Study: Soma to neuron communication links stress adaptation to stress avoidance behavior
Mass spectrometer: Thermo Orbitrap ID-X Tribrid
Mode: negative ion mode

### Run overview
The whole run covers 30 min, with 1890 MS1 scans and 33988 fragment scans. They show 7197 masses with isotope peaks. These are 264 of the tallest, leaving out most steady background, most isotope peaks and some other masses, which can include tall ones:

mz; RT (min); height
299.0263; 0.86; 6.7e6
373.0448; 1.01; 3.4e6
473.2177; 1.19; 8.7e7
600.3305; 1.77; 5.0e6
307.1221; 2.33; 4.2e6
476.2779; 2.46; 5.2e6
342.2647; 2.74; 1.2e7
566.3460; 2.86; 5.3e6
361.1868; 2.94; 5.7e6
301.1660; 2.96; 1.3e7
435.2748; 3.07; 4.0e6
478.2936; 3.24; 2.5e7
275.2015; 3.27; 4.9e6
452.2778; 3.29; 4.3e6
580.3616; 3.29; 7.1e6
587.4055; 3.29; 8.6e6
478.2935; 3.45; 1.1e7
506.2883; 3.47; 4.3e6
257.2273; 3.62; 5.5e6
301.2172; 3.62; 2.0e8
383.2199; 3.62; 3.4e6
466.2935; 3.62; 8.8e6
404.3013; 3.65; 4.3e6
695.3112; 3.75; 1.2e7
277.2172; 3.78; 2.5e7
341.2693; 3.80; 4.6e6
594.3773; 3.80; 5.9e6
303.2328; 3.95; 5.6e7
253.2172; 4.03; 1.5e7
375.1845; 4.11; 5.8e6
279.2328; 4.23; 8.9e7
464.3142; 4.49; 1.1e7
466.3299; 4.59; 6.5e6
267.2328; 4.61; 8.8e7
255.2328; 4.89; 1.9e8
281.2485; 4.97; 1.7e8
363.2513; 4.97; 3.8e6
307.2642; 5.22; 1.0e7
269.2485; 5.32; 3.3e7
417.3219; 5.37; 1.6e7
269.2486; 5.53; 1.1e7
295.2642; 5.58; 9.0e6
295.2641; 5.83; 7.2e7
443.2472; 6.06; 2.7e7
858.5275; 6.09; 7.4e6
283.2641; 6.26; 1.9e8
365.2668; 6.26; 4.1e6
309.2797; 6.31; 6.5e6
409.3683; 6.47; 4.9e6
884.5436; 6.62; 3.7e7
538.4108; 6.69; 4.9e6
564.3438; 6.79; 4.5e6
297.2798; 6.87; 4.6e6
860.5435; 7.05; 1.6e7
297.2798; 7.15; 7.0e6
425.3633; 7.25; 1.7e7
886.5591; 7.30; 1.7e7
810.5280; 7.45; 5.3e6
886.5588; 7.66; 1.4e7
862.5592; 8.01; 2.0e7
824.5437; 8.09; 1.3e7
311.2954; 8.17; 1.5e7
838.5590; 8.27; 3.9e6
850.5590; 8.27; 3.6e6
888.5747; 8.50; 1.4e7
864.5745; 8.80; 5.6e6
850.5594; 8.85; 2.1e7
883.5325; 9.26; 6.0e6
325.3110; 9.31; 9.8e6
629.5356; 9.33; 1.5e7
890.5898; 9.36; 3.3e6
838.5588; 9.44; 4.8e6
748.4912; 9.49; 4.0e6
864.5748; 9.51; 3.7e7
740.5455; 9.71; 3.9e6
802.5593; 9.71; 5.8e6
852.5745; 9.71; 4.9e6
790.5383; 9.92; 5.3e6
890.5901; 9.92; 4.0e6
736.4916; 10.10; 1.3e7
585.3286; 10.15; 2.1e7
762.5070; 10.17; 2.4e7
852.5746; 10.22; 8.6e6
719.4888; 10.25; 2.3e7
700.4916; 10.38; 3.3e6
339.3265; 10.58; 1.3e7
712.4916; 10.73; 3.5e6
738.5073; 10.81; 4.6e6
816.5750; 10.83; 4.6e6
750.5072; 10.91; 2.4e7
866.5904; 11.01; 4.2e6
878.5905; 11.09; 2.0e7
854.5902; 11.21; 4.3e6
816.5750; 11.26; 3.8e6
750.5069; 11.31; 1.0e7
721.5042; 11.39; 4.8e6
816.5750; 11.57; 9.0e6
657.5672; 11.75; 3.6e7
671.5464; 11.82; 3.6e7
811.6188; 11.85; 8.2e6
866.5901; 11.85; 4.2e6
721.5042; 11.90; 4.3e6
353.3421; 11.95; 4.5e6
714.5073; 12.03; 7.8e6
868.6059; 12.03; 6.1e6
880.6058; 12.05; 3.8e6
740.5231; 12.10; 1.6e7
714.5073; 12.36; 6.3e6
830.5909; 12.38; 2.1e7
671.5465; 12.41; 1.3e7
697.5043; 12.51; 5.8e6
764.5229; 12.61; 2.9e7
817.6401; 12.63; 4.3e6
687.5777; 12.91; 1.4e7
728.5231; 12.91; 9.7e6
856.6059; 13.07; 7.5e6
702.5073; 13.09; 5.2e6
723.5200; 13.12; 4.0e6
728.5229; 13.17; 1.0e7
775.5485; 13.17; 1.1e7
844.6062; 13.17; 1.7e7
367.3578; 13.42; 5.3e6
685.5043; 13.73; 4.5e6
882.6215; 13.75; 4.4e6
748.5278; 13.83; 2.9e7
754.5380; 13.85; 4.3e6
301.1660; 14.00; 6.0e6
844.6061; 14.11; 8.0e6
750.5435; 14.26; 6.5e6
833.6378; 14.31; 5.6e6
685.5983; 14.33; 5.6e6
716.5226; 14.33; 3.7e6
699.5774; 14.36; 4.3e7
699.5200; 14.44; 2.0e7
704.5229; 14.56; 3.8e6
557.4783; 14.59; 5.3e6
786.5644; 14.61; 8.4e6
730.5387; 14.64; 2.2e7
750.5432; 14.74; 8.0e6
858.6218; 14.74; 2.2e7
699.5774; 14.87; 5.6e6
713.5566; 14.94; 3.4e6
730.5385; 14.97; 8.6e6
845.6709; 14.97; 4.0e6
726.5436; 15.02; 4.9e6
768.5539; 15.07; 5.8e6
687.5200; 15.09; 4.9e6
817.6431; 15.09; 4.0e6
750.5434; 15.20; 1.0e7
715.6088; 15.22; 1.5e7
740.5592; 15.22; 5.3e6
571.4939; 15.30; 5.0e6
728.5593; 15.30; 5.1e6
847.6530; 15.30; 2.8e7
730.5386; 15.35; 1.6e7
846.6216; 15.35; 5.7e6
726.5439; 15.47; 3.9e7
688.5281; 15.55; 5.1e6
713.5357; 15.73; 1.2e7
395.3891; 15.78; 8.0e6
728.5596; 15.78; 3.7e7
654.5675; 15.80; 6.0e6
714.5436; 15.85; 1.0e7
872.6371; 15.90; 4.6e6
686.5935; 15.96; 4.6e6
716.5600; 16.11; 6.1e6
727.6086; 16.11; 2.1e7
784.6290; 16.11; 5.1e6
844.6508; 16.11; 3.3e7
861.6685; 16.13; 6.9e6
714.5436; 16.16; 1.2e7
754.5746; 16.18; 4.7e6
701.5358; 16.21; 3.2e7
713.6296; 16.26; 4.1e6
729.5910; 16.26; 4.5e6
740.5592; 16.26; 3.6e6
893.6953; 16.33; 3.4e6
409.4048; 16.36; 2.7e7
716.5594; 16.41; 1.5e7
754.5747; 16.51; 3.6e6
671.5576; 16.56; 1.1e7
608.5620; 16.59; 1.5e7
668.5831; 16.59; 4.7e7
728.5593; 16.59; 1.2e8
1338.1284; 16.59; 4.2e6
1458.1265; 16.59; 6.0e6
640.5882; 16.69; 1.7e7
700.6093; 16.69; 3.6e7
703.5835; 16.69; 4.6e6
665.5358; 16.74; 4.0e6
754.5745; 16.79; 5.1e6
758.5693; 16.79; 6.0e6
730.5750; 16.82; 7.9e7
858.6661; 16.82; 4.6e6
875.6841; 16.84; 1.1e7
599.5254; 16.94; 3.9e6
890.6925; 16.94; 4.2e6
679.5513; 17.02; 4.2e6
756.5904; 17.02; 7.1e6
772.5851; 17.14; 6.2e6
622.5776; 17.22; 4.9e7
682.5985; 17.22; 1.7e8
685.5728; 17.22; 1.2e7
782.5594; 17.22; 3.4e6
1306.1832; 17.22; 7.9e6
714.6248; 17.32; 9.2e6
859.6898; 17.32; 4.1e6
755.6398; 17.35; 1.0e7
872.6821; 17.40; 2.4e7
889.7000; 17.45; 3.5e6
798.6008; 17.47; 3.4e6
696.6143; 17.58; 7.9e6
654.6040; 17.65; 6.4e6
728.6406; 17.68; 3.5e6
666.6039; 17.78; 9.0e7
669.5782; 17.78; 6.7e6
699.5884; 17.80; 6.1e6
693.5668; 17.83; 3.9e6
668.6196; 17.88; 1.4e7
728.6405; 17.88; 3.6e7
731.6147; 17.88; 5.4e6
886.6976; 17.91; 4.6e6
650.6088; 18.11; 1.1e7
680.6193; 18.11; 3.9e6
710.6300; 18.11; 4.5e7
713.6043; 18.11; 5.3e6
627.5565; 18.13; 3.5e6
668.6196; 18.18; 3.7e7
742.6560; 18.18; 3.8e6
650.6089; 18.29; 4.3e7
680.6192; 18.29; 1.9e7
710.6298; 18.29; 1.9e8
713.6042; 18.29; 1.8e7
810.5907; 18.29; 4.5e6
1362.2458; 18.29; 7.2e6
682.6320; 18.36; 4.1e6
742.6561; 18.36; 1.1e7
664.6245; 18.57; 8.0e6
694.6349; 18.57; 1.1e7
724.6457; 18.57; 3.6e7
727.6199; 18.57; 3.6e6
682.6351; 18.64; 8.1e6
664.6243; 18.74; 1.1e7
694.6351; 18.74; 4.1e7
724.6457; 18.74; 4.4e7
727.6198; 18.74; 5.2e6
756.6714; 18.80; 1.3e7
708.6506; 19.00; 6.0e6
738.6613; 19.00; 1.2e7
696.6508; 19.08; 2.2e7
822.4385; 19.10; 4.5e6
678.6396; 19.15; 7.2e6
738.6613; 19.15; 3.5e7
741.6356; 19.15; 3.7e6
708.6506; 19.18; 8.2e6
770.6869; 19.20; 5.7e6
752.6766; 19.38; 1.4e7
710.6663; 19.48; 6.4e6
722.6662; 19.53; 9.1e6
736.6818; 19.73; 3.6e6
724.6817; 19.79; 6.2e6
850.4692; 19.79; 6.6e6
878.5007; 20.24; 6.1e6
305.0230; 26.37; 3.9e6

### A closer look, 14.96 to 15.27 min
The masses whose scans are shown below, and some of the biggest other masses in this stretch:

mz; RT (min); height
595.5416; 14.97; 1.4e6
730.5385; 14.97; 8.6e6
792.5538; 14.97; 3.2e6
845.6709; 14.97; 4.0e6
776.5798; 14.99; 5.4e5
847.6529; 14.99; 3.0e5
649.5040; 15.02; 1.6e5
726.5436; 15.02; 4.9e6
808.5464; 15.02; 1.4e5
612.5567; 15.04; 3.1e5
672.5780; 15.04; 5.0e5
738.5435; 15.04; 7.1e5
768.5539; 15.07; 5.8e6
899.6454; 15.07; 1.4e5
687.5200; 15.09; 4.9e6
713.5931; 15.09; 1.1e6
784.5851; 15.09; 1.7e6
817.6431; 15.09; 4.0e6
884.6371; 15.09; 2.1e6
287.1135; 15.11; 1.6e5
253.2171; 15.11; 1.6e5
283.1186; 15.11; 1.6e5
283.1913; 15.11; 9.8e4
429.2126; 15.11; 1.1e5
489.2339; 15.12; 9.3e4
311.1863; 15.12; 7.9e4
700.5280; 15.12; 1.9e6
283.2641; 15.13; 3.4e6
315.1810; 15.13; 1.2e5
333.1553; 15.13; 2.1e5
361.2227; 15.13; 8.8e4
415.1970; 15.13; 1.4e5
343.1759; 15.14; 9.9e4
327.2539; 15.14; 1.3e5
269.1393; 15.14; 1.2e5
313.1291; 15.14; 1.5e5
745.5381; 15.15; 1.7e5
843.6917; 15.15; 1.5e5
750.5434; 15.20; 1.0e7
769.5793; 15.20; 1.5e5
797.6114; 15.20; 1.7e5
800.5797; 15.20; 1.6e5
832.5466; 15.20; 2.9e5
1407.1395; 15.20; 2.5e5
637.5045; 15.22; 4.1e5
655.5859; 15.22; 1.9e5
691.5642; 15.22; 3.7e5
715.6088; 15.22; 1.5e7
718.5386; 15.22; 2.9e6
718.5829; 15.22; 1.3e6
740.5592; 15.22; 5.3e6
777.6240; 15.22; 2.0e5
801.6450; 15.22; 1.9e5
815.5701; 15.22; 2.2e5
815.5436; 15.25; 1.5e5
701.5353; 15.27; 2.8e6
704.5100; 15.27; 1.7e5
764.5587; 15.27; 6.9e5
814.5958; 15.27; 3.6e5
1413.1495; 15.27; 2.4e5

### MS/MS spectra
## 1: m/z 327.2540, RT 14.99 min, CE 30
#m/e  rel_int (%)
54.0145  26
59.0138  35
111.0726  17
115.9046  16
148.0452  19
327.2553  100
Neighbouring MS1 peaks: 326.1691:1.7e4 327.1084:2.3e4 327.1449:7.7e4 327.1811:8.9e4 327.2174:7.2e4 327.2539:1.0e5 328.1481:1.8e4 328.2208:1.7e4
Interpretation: Tentative composition C19H35O4-. The spectrum may be mixed.

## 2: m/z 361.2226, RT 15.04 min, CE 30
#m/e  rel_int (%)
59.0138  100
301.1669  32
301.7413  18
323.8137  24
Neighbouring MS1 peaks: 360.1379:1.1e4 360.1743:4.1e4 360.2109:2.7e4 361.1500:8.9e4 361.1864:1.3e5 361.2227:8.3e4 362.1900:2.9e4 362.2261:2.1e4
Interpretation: Tentative composition C18H33O7-. The spectrum may be mixed.
Peak formulas, by exact mass: m/z 59.0138 C2H3O2-

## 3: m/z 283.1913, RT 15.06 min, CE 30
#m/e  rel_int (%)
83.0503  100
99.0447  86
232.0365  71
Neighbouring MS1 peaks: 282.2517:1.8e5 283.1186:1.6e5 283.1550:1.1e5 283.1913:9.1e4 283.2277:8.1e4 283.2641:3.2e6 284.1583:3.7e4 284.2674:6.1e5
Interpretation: The ion is C16H27O4-.
Chance of each structure for C16H28O4 [M-H]-: CC1CCC(C(C)C)C(OC(=O)C(C)(C)CC(=O)O)C1 (13%); something else (87%)
Peak formulas, by exact mass: m/z 83.0503 C5H7O-; m/z 99.0447 C5H7O2-

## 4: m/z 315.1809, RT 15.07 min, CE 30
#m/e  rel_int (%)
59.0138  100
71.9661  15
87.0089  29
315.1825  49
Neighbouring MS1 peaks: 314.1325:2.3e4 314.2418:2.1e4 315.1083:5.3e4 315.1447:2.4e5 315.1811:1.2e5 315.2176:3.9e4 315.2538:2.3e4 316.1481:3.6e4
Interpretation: The ion is C16H27O6-.
Peak formulas, by exact mass: m/z 59.0138 C2H3O2-; m/z 87.0089 C3H3O3-; m/z 315.1825 C16H27O6- precursor

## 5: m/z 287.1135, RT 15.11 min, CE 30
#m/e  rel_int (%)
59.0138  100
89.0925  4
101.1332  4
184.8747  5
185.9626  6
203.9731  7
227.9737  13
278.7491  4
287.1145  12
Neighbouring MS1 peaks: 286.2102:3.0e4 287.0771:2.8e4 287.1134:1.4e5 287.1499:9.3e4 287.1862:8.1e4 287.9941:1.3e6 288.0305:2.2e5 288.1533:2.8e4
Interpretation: Tentative composition C13H19O7-. The spectrum may be mixed.
Peak formulas, by exact mass: m/z 59.0138 C2H3O2-; m/z 287.1145 C13H19O7- precursor

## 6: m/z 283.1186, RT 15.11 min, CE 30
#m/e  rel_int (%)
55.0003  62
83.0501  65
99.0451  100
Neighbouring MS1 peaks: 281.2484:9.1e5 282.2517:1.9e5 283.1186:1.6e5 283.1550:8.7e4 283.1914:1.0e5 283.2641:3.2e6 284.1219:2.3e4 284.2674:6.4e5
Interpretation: Tentative composition C14H19O6-. The spectrum may be mixed.
Peak formulas, by exact mass: m/z 83.0501 C5H7O-; m/z 99.0451 C5H7O2-

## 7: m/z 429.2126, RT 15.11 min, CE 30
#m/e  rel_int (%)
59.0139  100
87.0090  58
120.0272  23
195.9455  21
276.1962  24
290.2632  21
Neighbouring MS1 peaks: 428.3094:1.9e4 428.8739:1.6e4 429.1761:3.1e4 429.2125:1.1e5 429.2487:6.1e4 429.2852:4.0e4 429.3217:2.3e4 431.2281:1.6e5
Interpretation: Tentative composition C21H33O9-. A better scan would help confirm this. The spectrum may be mixed.
Peak formulas, by exact mass: m/z 59.0139 C2H3O2-; m/z 87.0090 C3H3O3-

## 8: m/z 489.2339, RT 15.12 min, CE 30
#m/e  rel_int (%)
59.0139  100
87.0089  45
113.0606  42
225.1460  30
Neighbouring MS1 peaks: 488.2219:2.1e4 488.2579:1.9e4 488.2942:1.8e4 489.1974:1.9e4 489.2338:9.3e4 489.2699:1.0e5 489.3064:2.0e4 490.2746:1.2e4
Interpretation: Tentative composition C23H37O11-. Another ion of the same compound would help confirm this. The spectrum may be mixed.
Peak formulas, by exact mass: m/z 59.0139 C2H3O2-; m/z 87.0089 C3H3O3-; m/z 113.0606 C6H9O2-

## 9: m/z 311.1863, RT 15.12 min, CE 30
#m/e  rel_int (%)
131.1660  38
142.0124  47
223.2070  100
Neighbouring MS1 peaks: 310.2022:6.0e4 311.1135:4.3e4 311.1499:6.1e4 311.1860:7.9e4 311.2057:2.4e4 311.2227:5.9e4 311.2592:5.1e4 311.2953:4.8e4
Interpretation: Tentative composition C17H27O5-. The spectrum may be mixed.
Peak formulas, by exact mass: m/z 223.2070 C15H27O- loss of C2O4

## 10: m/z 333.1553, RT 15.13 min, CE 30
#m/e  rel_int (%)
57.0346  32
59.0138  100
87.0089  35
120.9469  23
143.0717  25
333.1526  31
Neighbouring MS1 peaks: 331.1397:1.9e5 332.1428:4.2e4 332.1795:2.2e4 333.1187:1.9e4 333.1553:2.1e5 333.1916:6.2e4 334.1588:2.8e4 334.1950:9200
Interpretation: The ion is C15H25O8-. A better scan would help confirm this.
Peak formulas, by exact mass: m/z 57.0346 C3H5O-; m/z 59.0138 C2H3O2-; m/z 87.0089 C3H3O3-; m/z 143.0717 C7H11O3-; m/z 333.1526 C15H25O8- precursor

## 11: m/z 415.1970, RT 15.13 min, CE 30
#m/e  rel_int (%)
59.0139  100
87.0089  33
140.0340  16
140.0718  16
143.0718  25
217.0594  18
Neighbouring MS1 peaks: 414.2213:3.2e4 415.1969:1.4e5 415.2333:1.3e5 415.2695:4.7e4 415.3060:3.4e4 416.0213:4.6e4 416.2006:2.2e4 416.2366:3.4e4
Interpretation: Tentative composition C20H31O9-. The spectrum may be mixed.
Peak formulas, by exact mass: m/z 59.0139 C2H3O2-; m/z 87.0089 C3H3O3-; m/z 143.0718 C7H11O3-

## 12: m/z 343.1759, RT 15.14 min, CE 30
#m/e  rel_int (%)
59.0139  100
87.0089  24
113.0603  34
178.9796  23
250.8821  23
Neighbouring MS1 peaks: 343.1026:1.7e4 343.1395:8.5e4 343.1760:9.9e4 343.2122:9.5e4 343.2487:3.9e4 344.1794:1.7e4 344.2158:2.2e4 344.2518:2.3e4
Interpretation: The ion is C17H27O7-.
Peak formulas, by exact mass: m/z 59.0139 C2H3O2-; m/z 87.0089 C3H3O3-; m/z 113.0603 C6H9O2-

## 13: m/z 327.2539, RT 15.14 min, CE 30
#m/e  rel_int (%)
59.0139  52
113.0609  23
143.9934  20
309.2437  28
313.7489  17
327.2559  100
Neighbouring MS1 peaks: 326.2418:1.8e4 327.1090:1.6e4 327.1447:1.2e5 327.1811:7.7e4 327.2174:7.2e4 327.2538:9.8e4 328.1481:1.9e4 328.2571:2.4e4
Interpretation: The ion is C19H35O4-.
Peak formulas, by exact mass: m/z 59.0139 C2H3O2-; m/z 113.0609 C6H9O2-; m/z 309.2437 C19H33O3- loss of H2O; m/z 327.2559 C19H35O4- precursor

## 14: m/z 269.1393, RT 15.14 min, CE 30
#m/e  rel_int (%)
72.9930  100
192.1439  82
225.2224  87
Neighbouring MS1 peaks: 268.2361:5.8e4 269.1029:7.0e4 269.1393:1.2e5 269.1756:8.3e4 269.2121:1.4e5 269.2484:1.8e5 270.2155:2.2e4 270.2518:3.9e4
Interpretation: Tentative composition C14H21O5-. The spectrum may be mixed.

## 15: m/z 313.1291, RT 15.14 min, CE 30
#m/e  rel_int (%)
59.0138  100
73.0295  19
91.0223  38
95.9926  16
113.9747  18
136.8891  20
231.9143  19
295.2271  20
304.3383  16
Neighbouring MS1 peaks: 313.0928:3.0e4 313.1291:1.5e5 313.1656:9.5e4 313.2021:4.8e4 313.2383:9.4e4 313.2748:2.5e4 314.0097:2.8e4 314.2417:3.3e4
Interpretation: Tentative composition C15H21O7-. A better scan would help confirm this. The spectrum may be mixed.

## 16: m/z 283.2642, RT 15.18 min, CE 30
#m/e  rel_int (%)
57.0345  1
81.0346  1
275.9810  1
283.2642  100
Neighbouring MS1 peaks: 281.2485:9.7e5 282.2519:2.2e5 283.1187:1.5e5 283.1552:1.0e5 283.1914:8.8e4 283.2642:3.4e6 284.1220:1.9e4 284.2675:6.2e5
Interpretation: The ion is C18H35O2-. A better scan would help confirm this.
Peak formulas, by exact mass: m/z 57.0345 C3H5O-; m/z 81.0346 C5H5O-; m/z 283.2642 C18H35O2- precursor

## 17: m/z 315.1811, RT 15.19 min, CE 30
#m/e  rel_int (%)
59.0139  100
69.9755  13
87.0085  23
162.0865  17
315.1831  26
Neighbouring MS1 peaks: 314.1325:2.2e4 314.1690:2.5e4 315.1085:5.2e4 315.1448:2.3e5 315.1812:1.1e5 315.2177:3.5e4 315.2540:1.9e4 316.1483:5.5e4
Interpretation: Tentative composition C16H27O6-. The spectrum may be mixed.
Peak formulas, by exact mass: m/z 59.0139 C2H3O2-; m/z 87.0085 C3H3O3-; m/z 315.1831 C16H27O6- precursor

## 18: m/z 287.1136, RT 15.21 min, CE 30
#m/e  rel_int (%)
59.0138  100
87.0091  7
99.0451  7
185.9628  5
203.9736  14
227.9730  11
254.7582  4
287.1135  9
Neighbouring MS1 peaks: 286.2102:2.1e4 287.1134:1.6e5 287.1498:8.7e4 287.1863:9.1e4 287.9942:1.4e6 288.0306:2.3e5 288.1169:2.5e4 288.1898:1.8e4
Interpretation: Tentative composition C13H19O7-. The spectrum may be mixed.
Peak formulas, by exact mass: m/z 59.0138 C2H3O2-; m/z 87.0091 C3H3O3-; m/z 99.0451 C5H7O2-; m/z 287.1135 C13H19O7- precursor

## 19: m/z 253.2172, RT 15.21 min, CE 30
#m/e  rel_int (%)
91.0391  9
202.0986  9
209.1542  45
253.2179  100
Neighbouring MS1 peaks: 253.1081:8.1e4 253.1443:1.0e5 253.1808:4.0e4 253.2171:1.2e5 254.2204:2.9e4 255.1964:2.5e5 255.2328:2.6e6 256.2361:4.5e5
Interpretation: The ion is C16H29O2-. May be an in-source fragment.
Peak formulas, by exact mass: m/z 209.1542 C13H21O2- loss of C3H8; m/z 253.2179 C16H29O2- precursor

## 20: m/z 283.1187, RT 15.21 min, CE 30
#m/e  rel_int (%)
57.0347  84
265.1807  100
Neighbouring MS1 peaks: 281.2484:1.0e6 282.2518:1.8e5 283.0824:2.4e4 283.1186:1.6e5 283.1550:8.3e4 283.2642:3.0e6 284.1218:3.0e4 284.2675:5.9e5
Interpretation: Tentative composition C14H19O6-. A better scan would help confirm this. The spectrum may be mixed.

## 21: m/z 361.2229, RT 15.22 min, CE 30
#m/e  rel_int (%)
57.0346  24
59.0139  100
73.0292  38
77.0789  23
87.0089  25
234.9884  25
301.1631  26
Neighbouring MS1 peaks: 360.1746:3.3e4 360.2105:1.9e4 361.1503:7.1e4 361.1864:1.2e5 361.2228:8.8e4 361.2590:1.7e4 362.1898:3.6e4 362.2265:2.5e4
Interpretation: The ion is C18H33O7-.
Peak formulas, by exact mass: m/z 57.0346 C3H5O-; m/z 59.0139 C2H3O2-; m/z 73.0292 C3H5O2-; m/z 87.0089 C3H3O3-

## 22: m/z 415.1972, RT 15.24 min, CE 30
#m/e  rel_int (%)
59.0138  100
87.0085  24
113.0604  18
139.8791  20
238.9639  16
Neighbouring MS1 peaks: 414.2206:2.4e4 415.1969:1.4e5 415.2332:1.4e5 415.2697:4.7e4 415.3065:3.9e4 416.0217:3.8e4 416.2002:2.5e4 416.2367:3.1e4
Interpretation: The ion is C20H31O9-.
Peak formulas, by exact mass: m/z 59.0138 C2H3O2-; m/z 87.0085 C3H3O3-; m/z 113.0604 C6H9O2-

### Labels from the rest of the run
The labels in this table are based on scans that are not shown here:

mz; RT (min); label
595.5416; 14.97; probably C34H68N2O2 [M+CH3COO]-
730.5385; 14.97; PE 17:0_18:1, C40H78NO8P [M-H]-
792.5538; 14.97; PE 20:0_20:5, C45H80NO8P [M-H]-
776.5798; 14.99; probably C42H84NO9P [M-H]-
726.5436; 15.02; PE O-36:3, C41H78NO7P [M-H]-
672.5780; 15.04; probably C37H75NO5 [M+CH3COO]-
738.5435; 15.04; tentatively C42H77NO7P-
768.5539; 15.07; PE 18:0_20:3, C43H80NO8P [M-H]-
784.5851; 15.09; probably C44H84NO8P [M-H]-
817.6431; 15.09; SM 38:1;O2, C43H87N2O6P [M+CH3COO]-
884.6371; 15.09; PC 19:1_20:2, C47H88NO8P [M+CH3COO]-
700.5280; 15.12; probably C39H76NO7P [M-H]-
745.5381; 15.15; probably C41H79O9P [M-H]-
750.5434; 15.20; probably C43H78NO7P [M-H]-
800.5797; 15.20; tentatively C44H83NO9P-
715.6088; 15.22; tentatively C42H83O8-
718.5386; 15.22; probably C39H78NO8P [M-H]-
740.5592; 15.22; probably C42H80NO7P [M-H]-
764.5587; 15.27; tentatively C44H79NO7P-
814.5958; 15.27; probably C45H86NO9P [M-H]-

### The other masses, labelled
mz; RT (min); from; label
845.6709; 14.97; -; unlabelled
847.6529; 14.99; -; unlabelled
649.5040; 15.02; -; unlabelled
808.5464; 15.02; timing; probably [M-H+CH3COONa]- of the molecule that gives 726.5436 (PE O-36:3)
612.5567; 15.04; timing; probably [M-H]- of the molecule that gives 672.5780 (C37H75NO5)
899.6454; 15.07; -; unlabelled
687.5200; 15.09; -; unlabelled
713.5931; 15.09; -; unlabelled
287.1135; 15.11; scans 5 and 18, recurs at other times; tentatively C13H19O7- (the spectrum may be mixed) (perhaps background, or a peak's tail)
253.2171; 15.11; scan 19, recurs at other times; C16H29O2- (perhaps background, or a peak's tail)
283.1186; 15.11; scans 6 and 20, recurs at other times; tentatively C14H19O6- (the spectrum may be mixed) (perhaps background, or a peak's tail)
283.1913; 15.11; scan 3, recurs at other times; C16H27O4- (perhaps background, or a peak's tail)
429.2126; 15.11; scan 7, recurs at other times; tentatively C21H33O9- (the spectrum may be mixed) (perhaps background, or a peak's tail)
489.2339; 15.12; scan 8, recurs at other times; tentatively C23H37O11- (the spectrum may be mixed) (perhaps background, or a peak's tail)
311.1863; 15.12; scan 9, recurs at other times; tentatively C17H27O5- (the spectrum may be mixed) (perhaps background, or a peak's tail)
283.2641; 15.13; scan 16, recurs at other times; probably C18H35O2- (perhaps background, or a peak's tail)
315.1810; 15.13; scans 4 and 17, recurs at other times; C16H27O6- (perhaps background, or a peak's tail)
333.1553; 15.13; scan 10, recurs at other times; probably C15H25O8- (perhaps background, or a peak's tail)
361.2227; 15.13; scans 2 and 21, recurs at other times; tentatively C18H33O7- (the spectrum may be mixed) (perhaps background, or a peak's tail)
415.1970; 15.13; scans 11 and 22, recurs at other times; tentatively C20H31O9- (the spectrum may be mixed) (perhaps background, or a peak's tail)
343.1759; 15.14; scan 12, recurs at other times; C17H27O7- (perhaps background, or a peak's tail)
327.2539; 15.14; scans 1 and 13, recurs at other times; tentatively C19H35O4- (the spectrum may be mixed) (perhaps background, or a peak's tail)
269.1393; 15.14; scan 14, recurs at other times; tentatively C14H21O5- (the spectrum may be mixed) (perhaps background, or a peak's tail)
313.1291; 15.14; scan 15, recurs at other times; tentatively C15H21O7- (the spectrum may be mixed) (perhaps background, or a peak's tail)
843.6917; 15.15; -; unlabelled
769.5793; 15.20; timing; probably [M+CF3COO]- of the molecule that gives 715.6088 (tentatively C40H80O6)
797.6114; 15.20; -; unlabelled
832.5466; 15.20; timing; probably [M-H+CH3COONa]- of the molecule that gives 750.5434 (C43H78NO7P)
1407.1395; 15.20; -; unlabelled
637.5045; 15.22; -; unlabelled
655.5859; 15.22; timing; probably [M-H]- of the molecule that gives 715.6088 (tentatively C40H80O6)
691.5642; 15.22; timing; probably [M+Cl]- of the molecule that gives 715.6088 (tentatively C40H80O6)
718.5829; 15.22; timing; probably [M+NO3]- of the molecule that gives 715.6088 (tentatively C40H80O6)
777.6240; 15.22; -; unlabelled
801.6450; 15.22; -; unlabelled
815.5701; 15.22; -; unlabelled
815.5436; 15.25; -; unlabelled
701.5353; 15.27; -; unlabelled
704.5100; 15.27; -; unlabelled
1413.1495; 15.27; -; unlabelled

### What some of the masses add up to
- At 15.02 min, 2 masses probably come from one molecule, PE O-36:3 (C41H78NO7P): 726.5436 [M-H]- and 808.5464 [M-H+CH3COONa]-.
- At 15.04 min, 2 masses probably come from one molecule, C37H75NO5: 672.5780 [M+CH3COO]- and 612.5567 [M-H]-.
- At 15.20 min, 2 masses probably come from one molecule, C43H78NO7P: 750.5434 [M-H]- and 832.5466 [M-H+CH3COONa]-.
- At 15.22 min, 5 masses probably come from one molecule, C40H80O6: 715.6088 [M+CH3COO]-, 655.5859 [M-H]-, 691.5642 [M+Cl]-, 718.5829 [M+NO3]- and 769.5793 [M+CF3COO]-.